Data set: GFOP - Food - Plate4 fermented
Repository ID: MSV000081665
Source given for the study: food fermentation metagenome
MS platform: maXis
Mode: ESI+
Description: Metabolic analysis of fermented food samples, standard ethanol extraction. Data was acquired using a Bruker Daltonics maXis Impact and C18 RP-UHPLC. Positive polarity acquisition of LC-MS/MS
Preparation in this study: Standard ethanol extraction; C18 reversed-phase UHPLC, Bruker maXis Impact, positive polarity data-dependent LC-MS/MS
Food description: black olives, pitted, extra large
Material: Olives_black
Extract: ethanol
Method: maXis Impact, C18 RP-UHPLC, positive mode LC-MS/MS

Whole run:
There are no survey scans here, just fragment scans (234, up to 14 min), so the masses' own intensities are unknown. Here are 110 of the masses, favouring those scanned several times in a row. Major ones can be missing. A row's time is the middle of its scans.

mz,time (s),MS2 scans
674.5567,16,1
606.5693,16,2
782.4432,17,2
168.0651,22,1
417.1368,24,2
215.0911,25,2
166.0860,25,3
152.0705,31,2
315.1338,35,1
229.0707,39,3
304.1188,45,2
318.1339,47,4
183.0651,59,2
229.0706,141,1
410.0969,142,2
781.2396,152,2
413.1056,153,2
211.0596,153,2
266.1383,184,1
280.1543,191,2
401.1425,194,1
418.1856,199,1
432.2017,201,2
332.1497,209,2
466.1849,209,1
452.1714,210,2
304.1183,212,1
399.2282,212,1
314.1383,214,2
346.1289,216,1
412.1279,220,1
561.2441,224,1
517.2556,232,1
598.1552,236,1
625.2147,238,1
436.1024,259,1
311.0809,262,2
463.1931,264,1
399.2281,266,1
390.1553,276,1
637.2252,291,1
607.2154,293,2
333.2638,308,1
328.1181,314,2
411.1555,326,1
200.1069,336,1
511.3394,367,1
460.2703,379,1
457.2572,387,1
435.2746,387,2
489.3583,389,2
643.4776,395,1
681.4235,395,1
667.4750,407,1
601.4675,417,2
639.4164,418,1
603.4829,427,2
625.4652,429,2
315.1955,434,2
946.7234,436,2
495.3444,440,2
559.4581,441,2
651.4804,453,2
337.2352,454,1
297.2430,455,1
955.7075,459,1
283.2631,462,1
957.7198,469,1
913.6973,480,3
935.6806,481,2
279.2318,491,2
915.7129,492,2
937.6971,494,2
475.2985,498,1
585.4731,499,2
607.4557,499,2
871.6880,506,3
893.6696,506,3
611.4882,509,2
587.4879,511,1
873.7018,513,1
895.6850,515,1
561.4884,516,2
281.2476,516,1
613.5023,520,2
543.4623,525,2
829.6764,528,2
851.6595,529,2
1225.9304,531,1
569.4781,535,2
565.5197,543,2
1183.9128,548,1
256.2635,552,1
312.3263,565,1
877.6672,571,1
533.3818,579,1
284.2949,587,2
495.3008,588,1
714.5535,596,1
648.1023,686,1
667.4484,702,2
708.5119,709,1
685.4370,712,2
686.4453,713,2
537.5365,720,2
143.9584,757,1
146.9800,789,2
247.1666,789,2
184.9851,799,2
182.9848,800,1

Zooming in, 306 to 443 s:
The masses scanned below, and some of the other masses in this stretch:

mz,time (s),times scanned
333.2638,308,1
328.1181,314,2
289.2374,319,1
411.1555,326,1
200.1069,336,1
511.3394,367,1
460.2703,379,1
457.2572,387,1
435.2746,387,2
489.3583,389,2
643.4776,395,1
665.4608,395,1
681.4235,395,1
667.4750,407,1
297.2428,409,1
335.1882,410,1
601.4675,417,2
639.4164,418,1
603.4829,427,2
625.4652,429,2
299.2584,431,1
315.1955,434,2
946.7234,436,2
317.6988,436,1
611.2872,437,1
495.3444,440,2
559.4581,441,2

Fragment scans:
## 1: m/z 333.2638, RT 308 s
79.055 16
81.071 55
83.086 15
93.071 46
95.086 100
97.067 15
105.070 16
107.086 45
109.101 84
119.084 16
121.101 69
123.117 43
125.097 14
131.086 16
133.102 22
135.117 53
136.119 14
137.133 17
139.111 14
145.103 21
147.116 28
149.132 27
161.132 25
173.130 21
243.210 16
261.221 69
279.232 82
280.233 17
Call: C18H37O5+; most likely C18H36O5 as [M+H]+. No structure assigned. Confidence 0.97. Class: Fatty Acyls.
Peak assignments:
- m/z 279.232 C18H31O2+
- m/z 261.221 C18H29O+
- m/z 243.210 C18H27+
- m/z 161.132 C12H17+
- m/z 149.132 C11H17+
- m/z 147.116 C11H15+
- m/z 139.111 C9H15O+
- m/z 137.133 C10H17+
- m/z 135.117 C10H15+
- m/z 133.102 C10H13+
- m/z 131.086 C10H11+
- m/z 125.097 C8H13O+
- m/z 123.117 C9H15+
- m/z 121.101 C9H13+
- m/z 109.101 C8H13+
- m/z 107.086 C8H11+
- m/z 105.070 C8H9+
- m/z 95.086 C7H11+
- m/z 83.086 C6H11+
- m/z 81.071 C6H9+
- m/z 79.055 C6H7+

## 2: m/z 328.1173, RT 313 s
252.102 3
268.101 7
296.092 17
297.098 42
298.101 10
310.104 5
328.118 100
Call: Formula C18H17NO5 ([M+H]+), rings plus double bonds: 11. No structure assigned.
Peak assignments:
- m/z 328.118 C18H18NO5+ precursor
- m/z 297.098 C17H15NO4+•
- m/z 296.092 C17H14NO4+
- m/z 252.102 C16H14NO2+

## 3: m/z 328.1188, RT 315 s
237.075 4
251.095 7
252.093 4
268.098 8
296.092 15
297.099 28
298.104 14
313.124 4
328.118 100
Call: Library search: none. No confident formula. Losses from the precursor: CH4O to 296.092, C2H4O2 to 268.098.

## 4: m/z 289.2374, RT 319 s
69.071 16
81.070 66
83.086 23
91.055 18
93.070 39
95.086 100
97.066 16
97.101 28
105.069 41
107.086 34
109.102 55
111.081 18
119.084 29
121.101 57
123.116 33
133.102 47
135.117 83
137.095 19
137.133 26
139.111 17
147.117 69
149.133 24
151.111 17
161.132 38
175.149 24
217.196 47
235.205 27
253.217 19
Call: C16H33O4+; most likely C16H32O4 as [M+H]+. No structure assigned. Confidence 1.00.
Peak assignments:
- m/z 253.217 C16H29O2+
- m/z 235.205 C16H27O+
- m/z 217.196 C16H25+
- m/z 175.149 C13H19+
- m/z 151.111 C10H15O+
- m/z 149.133 C11H17+
- m/z 147.117 C11H15+
- m/z 139.111 C9H15O+
- m/z 137.133 C10H17+
- m/z 137.095 C9H13O+
- m/z 135.117 C10H15+
- m/z 133.102 C10H13+
- m/z 123.116 C9H15+
- m/z 121.101 C9H13+
- m/z 111.081 C7H11O+
- m/z 109.102 C8H13+
- m/z 107.086 C8H11+
- m/z 105.069 C8H9+
- m/z 97.101 C7H13+
- m/z 95.086 C7H11+
- m/z 93.070 C7H9+
- m/z 91.055 C7H7+
- m/z 83.086 C6H11+
- m/z 81.070 C6H9+
- m/z 69.071 C5H9+
Possible structures for C16H32O4 [M+H]+ (probability):
- 9,16-dihydroxy-palmitic acid, O=C(O)CCCCCCCC(O)CCCCCCCO (0.06)
- 10,16-dihydroxyhexadecanoic acid, O=C(O)CCCCCCCCC(O)CCCCCCO (0.05)
- 8,16-dihydroxyhexadecanoic acid, O=C(O)CCCCCCC(O)CCCCCCCCO (0.04)
- none of these (0.85)

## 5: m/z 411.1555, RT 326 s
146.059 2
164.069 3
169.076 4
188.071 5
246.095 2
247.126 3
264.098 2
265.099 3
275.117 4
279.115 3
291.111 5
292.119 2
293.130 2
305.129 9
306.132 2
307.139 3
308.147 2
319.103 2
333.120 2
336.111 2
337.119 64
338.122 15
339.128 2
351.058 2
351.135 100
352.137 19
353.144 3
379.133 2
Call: C22H23N2O6+; most likely C22H22N2O6 as [M+H]+. No structure assigned. Confidence 0.91.
Peak assignments:
- m/z 351.135 C20H19N2O4+
- m/z 337.119 C19H17N2O4+
- m/z 305.129 C19H17N2O2+
- m/z 291.111 C18H15N2O2+
- m/z 275.117 C18H15N2O+
- m/z 188.071 C11H10NO2+
- m/z 169.076 C11H9N2+

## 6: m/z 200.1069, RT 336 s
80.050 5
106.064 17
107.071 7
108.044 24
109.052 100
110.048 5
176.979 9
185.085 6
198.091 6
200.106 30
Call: C13H14NO+; most likely C13H13NO as [M+H]+. No structure assigned. Confidence 0.99. Class: Benzene and substituted derivatives.
Peak assignments:
- m/z 200.106 C13H14NO+ precursor
- m/z 109.052 C6H7NO+•
- m/z 108.044 C6H6NO+
- m/z 106.064 C7H8N+
- m/z 80.050 C5H6N+

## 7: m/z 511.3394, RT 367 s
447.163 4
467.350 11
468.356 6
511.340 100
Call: [M+Na]+ of C30H48O5; a weak lead is Asiatic Acid, CC1CCC2(C(=O)O)CCC3(C)C(=CCC4C5(C)CC(O)C(O)C(C)(CO)C5CCC43C)C2C1C or something close to it. This scan alone may not settle the call. Confidence 0.54.
Peak assignments:
- m/z 511.340 C30H48NaO5+ precursor
- m/z 467.350 C29H48NaO3+
Possible structures for C30H48O5 [M+Na]+ (probability):
- Asiatic Acid, CC1CCC2(C(=O)O)CCC3(C)C(=CCC4C5(C)CC(O)C(O)C(C)(CO)C5CCC43C)C2C1C (0.44)
- bayogenin, CC1(C)CCC2(C(=O)O)CCC3(C)C(=CCC4C5(C)CC(O)C(O)C(C)(CO)C5CCC43C)C2C1 (0.15)
- euscaphic acid, CC1CCC2(C(=O)O)CCC3(C)C(=CCC4C5(C)CC(O)C(O)C(C)(C)C5CCC43C)C2C1(C)O (0.09)
- uncaric acid, CC1CCC2(C(=O)O)CCC3(C)C(=CCC4C5(C)CCC(O)C(C)(C)C5C(O)CC43C)C2C1(C)O (0.09)
- arjunic acid, CC1(C)CCC2(C(=O)O)CCC3(C)C(=CCC4C5(C)CC(O)C(O)C(C)(C)C5CCC43C)C2C1O (0.03)
- none of these (0.20)

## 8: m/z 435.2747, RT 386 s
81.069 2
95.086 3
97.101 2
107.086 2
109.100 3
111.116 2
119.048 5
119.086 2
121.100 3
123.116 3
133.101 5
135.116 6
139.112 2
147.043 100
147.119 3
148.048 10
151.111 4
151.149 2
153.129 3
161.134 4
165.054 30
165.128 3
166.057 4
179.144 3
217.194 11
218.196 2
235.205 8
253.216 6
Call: C25H39O6+; most likely C25H38O6 as [M+H]+. No structure assigned. Confidence 0.99.
Peak assignments:
- m/z 253.216 C16H29O2+
- m/z 235.205 C16H27O+
- m/z 217.194 C16H25+
- m/z 165.054 C9H9O3+
- m/z 147.043 C9H7O2+
- m/z 135.116 C10H15+
- m/z 133.101 C10H13+

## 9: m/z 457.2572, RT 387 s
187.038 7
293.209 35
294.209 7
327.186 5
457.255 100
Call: Elutes with scan 8, and the two masses fit one molecule, C25H38O6, as [M+H]+ there and [M+Na]+ here. That would make the ion C25H38NaO6+.
Peak assignments:
- m/z 457.255 C25H38NaO6+ precursor
- m/z 187.038 C11H7O3+

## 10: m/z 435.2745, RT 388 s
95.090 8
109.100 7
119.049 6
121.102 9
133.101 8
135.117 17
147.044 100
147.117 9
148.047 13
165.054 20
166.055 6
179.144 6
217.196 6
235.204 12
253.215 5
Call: C25H39O6+; most likely C25H38O6 as [M+H]+. No structure assigned. Confidence 0.98.
Peak assignments:
- m/z 253.215 C16H29O2+
- m/z 217.196 C16H25+
- m/z 179.144 C12H19O+
- m/z 165.054 C9H9O3+
- m/z 147.117 C11H15+
- m/z 147.044 C9H7O2+
- m/z 135.117 C10H15+
- m/z 133.101 C10H13+
- m/z 121.102 C9H13+
- m/z 119.049 C8H7O+
- m/z 109.100 C8H13+

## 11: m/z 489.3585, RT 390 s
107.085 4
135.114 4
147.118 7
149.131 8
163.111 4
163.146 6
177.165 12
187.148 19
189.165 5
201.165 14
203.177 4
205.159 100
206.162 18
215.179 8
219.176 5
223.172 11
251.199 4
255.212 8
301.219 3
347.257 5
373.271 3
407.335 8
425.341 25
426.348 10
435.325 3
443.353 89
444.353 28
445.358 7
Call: C30H49O5+; most likely C30H48O5 as [M+H]+. No structure assigned. Confidence 0.87. Class: Prenol lipids.
Peak assignments:
- m/z 443.353 C29H47O3+
- m/z 425.341 C29H45O2+
- m/z 347.257 C22H35O3+
- m/z 255.212 C19H27+
- m/z 215.179 C16H23+
- m/z 205.159 C14H21O+
- m/z 201.165 C15H21+
- m/z 189.165 C14H21+
- m/z 187.148 C14H19+
- m/z 177.165 C13H21+
- m/z 163.111 C11H15O+
- m/z 147.118 C11H15+
Possible structures for C30H48O5 [M+H]+ (probability):
- Madasiatic acid, CC1CCC2(C(=O)O)CCC3(C)C(=CCC4C5(C)CC(O)C(O)C(C)(C)C5C(O)CC43C)C2C1C (0.05)
- euscaphic acid, CC1CCC2(C(=O)O)CCC3(C)C(=CCC4C5(C)CC(O)C(O)C(C)(C)C5CCC43C)C2C1(C)O (0.05)
- bayogenin, CC1(C)CCC2(C(=O)O)CCC3(C)C(=CCC4C5(C)CC(O)C(O)C(C)(CO)C5CCC43C)C2C1 (0.04)
- Asiatic Acid, CC1CCC2(C(=O)O)CCC3(C)C(=CCC4C5(C)CC(O)C(O)C(C)(CO)C5CCC43C)C2C1C (0.04)
- none of these (0.82)

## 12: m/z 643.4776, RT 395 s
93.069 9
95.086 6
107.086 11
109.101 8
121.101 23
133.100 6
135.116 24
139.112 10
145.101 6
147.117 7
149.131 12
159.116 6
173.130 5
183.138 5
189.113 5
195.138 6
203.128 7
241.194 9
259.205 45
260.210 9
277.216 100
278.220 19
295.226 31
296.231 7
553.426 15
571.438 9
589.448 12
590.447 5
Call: C36H67O9+; most likely C36H66O9 as [M+H]+. No structure assigned. Confidence 0.71.
Peak assignments:
- m/z 589.448 C36H61O6+
- m/z 571.438 C36H59O5+
- m/z 553.426 C36H57O4+
- m/z 295.226 C18H31O3+
- m/z 277.216 C18H29O2+
- m/z 259.205 C18H27O+
- m/z 241.194 C18H25+
- m/z 203.128 C10H19O4+
- m/z 195.138 C12H19O2+
- m/z 189.113 C9H17O4+
- m/z 183.138 C11H19O2+
- m/z 159.116 C12H15+
- m/z 149.131 C11H17+
- m/z 147.117 C11H15+
- m/z 145.101 C11H13+
- m/z 139.112 C9H15O+
- m/z 135.116 C10H15+
- m/z 121.101 C9H13+
- m/z 109.101 C8H13+
- m/z 107.086 C8H11+
- m/z 95.086 C7H11+
- m/z 93.069 C7H9+

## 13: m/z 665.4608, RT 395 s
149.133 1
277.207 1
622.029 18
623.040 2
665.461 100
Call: Appears at about the same time as scan 12, and the two masses fit one molecule, C36H66O9, as [M+H]+ there and [M+Na]+ here. The ion is then C36H66NaO9+.

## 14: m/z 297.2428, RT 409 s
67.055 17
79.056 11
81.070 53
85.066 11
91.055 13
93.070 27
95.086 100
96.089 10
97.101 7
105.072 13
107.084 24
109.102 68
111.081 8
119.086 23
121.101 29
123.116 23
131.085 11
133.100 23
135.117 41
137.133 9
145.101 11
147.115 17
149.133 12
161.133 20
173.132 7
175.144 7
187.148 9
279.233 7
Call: Composition C18H33O3+; not identified further. Confidence 1.00.
Peak assignments:
- m/z 279.233 C18H31O2+
- m/z 161.133 C12H17+
- m/z 149.133 C11H17+
- m/z 145.101 C11H13+
- m/z 137.133 C10H17+
- m/z 135.117 C10H15+
- m/z 133.100 C10H13+
- m/z 131.085 C10H11+
- m/z 123.116 C9H15+
- m/z 121.101 C9H13+
- m/z 119.086 C9H11+
- m/z 111.081 C7H11O+
- m/z 109.102 C8H13+
- m/z 107.084 C8H11+
- m/z 97.101 C7H13+
- m/z 95.086 C7H11+
- m/z 93.070 C7H9+
- m/z 81.070 C6H9+
- m/z 67.055 C5H7+

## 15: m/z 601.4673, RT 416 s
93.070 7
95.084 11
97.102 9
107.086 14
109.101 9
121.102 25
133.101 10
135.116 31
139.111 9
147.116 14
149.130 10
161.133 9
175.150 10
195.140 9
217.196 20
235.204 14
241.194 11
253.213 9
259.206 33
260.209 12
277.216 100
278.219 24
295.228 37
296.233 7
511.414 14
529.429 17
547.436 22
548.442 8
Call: C34H65O8+; most likely C34H64O8 as [M+H]+. No structure assigned. Confidence 0.90.
Peak assignments:
- m/z 547.436 C34H59O5+
- m/z 511.414 C34H55O3+
- m/z 295.228 C18H31O3+
- m/z 277.216 C18H29O2+
- m/z 259.206 C18H27O+
- m/z 241.194 C18H25+
- m/z 235.204 C16H27O+
- m/z 217.196 C16H25+
- m/z 161.133 C12H17+
- m/z 147.116 C11H15+
- m/z 139.111 C9H15O+
- m/z 135.116 C10H15+
- m/z 133.101 C10H13+
- m/z 121.102 C9H13+
- m/z 109.101 C8H13+
- m/z 107.086 C8H11+
- m/z 97.102 C7H13+
- m/z 93.070 C7H9+

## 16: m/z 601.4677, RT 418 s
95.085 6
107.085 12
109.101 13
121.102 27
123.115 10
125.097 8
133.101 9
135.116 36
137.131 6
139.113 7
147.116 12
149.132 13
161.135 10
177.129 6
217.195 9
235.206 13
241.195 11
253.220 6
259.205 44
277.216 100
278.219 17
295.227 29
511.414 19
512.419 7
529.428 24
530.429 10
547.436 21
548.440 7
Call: C34H65O8+; most likely C34H64O8 as [M+H]+. No structure assigned. Confidence 0.90.
Peak assignments:
- m/z 547.436 C34H59O5+
- m/z 529.428 C34H57O4+
- m/z 511.414 C34H55O3+
- m/z 295.227 C18H31O3+
- m/z 277.216 C18H29O2+
- m/z 259.205 C18H27O+
- m/z 241.195 C18H25+
- m/z 235.206 C16H27O+
- m/z 217.195 C16H25+
- m/z 149.132 C11H17+
- m/z 147.116 C11H15+
- m/z 135.116 C10H15+
- m/z 133.101 C10H13+
- m/z 121.102 C9H13+
- m/z 109.101 C8H13+
- m/z 107.085 C8H11+
- m/z 95.085 C7H11+

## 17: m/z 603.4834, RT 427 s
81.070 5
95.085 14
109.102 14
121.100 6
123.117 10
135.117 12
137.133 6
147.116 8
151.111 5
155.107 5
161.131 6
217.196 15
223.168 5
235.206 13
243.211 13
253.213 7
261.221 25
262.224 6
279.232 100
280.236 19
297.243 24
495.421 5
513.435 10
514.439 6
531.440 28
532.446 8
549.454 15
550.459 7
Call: C34H67O8+; most likely C34H66O8 as [M+H]+. No structure assigned. Confidence 0.77.
Peak assignments:
- m/z 549.454 C34H61O5+
- m/z 531.440 C34H59O4+
- m/z 297.243 C18H33O3+
- m/z 279.232 C18H31O2+
- m/z 261.221 C18H29O+
- m/z 243.211 C18H27+
- m/z 235.206 C16H27O+
- m/z 223.168 C14H23O2+
- m/z 217.196 C16H25+
- m/z 155.107 C9H15O2+
- m/z 151.111 C10H15O+
- m/z 147.116 C11H15+
- m/z 137.133 C10H17+
- m/z 135.117 C10H15+
- m/z 123.117 C9H15+
- m/z 121.100 C9H13+
- m/z 109.102 C8H13+
- m/z 95.085 C7H11+
- m/z 81.070 C6H9+

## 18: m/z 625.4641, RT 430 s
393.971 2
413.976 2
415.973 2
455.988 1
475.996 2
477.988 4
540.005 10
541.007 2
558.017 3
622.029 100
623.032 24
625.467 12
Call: Comes out with scan 17, and the two masses fit one molecule, C34H66O8, as [M+H]+ there and [M+Na]+ here. So this ion is probably C34H66NaO8+.

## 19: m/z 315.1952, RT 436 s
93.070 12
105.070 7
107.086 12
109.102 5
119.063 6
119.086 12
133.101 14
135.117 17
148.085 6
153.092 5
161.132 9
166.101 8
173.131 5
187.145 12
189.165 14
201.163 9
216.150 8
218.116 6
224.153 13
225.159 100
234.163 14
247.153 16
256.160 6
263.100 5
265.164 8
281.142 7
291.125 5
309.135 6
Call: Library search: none. No confident formula. Low-mass fragments fit 161.132 C12H17+, 135.117 C10H15+, 133.101 C10H13+, 119.086 C9H11+, 109.102 C8H13+, 107.086 C8H11+, 105.070 C8H9+, 93.070 C7H9+.

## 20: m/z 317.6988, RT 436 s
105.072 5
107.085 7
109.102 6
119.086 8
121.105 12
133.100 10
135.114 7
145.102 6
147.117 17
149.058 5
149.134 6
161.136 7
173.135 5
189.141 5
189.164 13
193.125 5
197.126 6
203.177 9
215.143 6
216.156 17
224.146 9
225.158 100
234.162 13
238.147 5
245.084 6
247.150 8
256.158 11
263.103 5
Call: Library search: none. No confident formula. Low-mass fragments fit 109.102 C8H13+, 107.085 C8H11+.

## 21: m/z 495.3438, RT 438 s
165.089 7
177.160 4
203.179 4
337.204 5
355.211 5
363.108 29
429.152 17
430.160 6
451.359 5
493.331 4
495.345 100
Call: Best ion formula, uncertain: C30H48NaO4+.

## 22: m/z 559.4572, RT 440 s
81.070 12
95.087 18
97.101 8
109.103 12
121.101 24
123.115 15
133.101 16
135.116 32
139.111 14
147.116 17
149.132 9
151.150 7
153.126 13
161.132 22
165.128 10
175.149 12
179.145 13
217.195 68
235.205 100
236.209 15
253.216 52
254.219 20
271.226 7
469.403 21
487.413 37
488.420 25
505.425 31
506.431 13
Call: C32H63O7+; most likely C32H62O7 as [M+H]+. No structure assigned. Confidence 0.94.
Peak assignments:
- m/z 505.425 C32H57O4+
- m/z 488.420 C32H56O3+•
- m/z 487.413 C32H55O3+
- m/z 469.403 C32H53O2+
- m/z 271.226 C16H31O3+
- m/z 253.216 C16H29O2+
- m/z 235.205 C16H27O+
- m/z 217.195 C16H25+
- m/z 165.128 C11H17O+
- m/z 161.132 C12H17+
- m/z 149.132 C11H17+
- m/z 147.116 C11H15+
- m/z 139.111 C9H15O+
- m/z 135.116 C10H15+
- m/z 133.101 C10H13+
- m/z 121.101 C9H13+
- m/z 97.101 C7H13+
- m/z 81.070 C6H9+
Possible structures for C32H62O7 [M+H]+ (probability):
- O=C(O)CCCCCCCCC(O)CCCCCCOC(=O)CCCCCCCCC(O)CCCCCCO (0.17)
- O=C(O)CCCCCCCCC(CCCCCCO)OC(=O)CCCCCCCCC(O)CCCCCCO (0.06)
- none of these (0.77)

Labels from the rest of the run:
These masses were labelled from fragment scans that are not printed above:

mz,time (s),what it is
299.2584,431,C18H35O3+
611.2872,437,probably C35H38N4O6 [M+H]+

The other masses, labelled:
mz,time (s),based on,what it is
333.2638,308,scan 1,probably C18H36O5 [M+H]+
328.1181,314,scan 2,probably C18H17NO5 [M+H]+
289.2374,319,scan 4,probably C16H32O4 [M+H]+
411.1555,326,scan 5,probably C22H22N2O6 [M+H]+
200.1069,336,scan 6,probably C13H13NO [M+H]+
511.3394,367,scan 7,"tentatively Asiatic Acid or an isomer, C30H48O5 [M+Na]+"
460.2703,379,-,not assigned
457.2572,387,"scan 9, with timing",probably [M+Na]+ of the molecule that gives 435.2746 (C25H38O6)
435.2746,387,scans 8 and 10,probably C25H38O6 [M+H]+
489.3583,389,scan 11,probably C30H48O5 [M+H]+
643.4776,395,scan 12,probably C36H66O9 [M+H]+
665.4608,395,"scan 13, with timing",probably [M+Na]+ of the molecule that gives 643.4776 (C36H66O9)
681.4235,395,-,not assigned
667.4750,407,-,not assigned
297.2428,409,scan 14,C18H33O3+
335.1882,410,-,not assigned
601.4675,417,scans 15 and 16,probably C34H64O8 [M+H]+
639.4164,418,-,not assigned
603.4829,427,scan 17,probably C34H66O8 [M+H]+
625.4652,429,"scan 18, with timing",probably [M+Na]+ of the molecule that gives 603.4829 (C34H66O8)
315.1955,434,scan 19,not assigned
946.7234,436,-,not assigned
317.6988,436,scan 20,not assigned
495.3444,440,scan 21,tentatively C30H48NaO4+
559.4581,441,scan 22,probably C32H62O7 [M+H]+

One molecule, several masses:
- At 387 s, 2 masses probably come from one molecule, C25H38O6: 435.2746 [M+H]+ and 457.2572 [M+Na]+.
- At 395 s, 2 masses probably come from one molecule, C36H66O9: 643.4776 [M+H]+ and 665.4608 [M+Na]+.
- At 427 s, 2 masses probably come from one molecule, C34H66O8: 603.4829 [M+H]+ and 625.4652 [M+Na]+.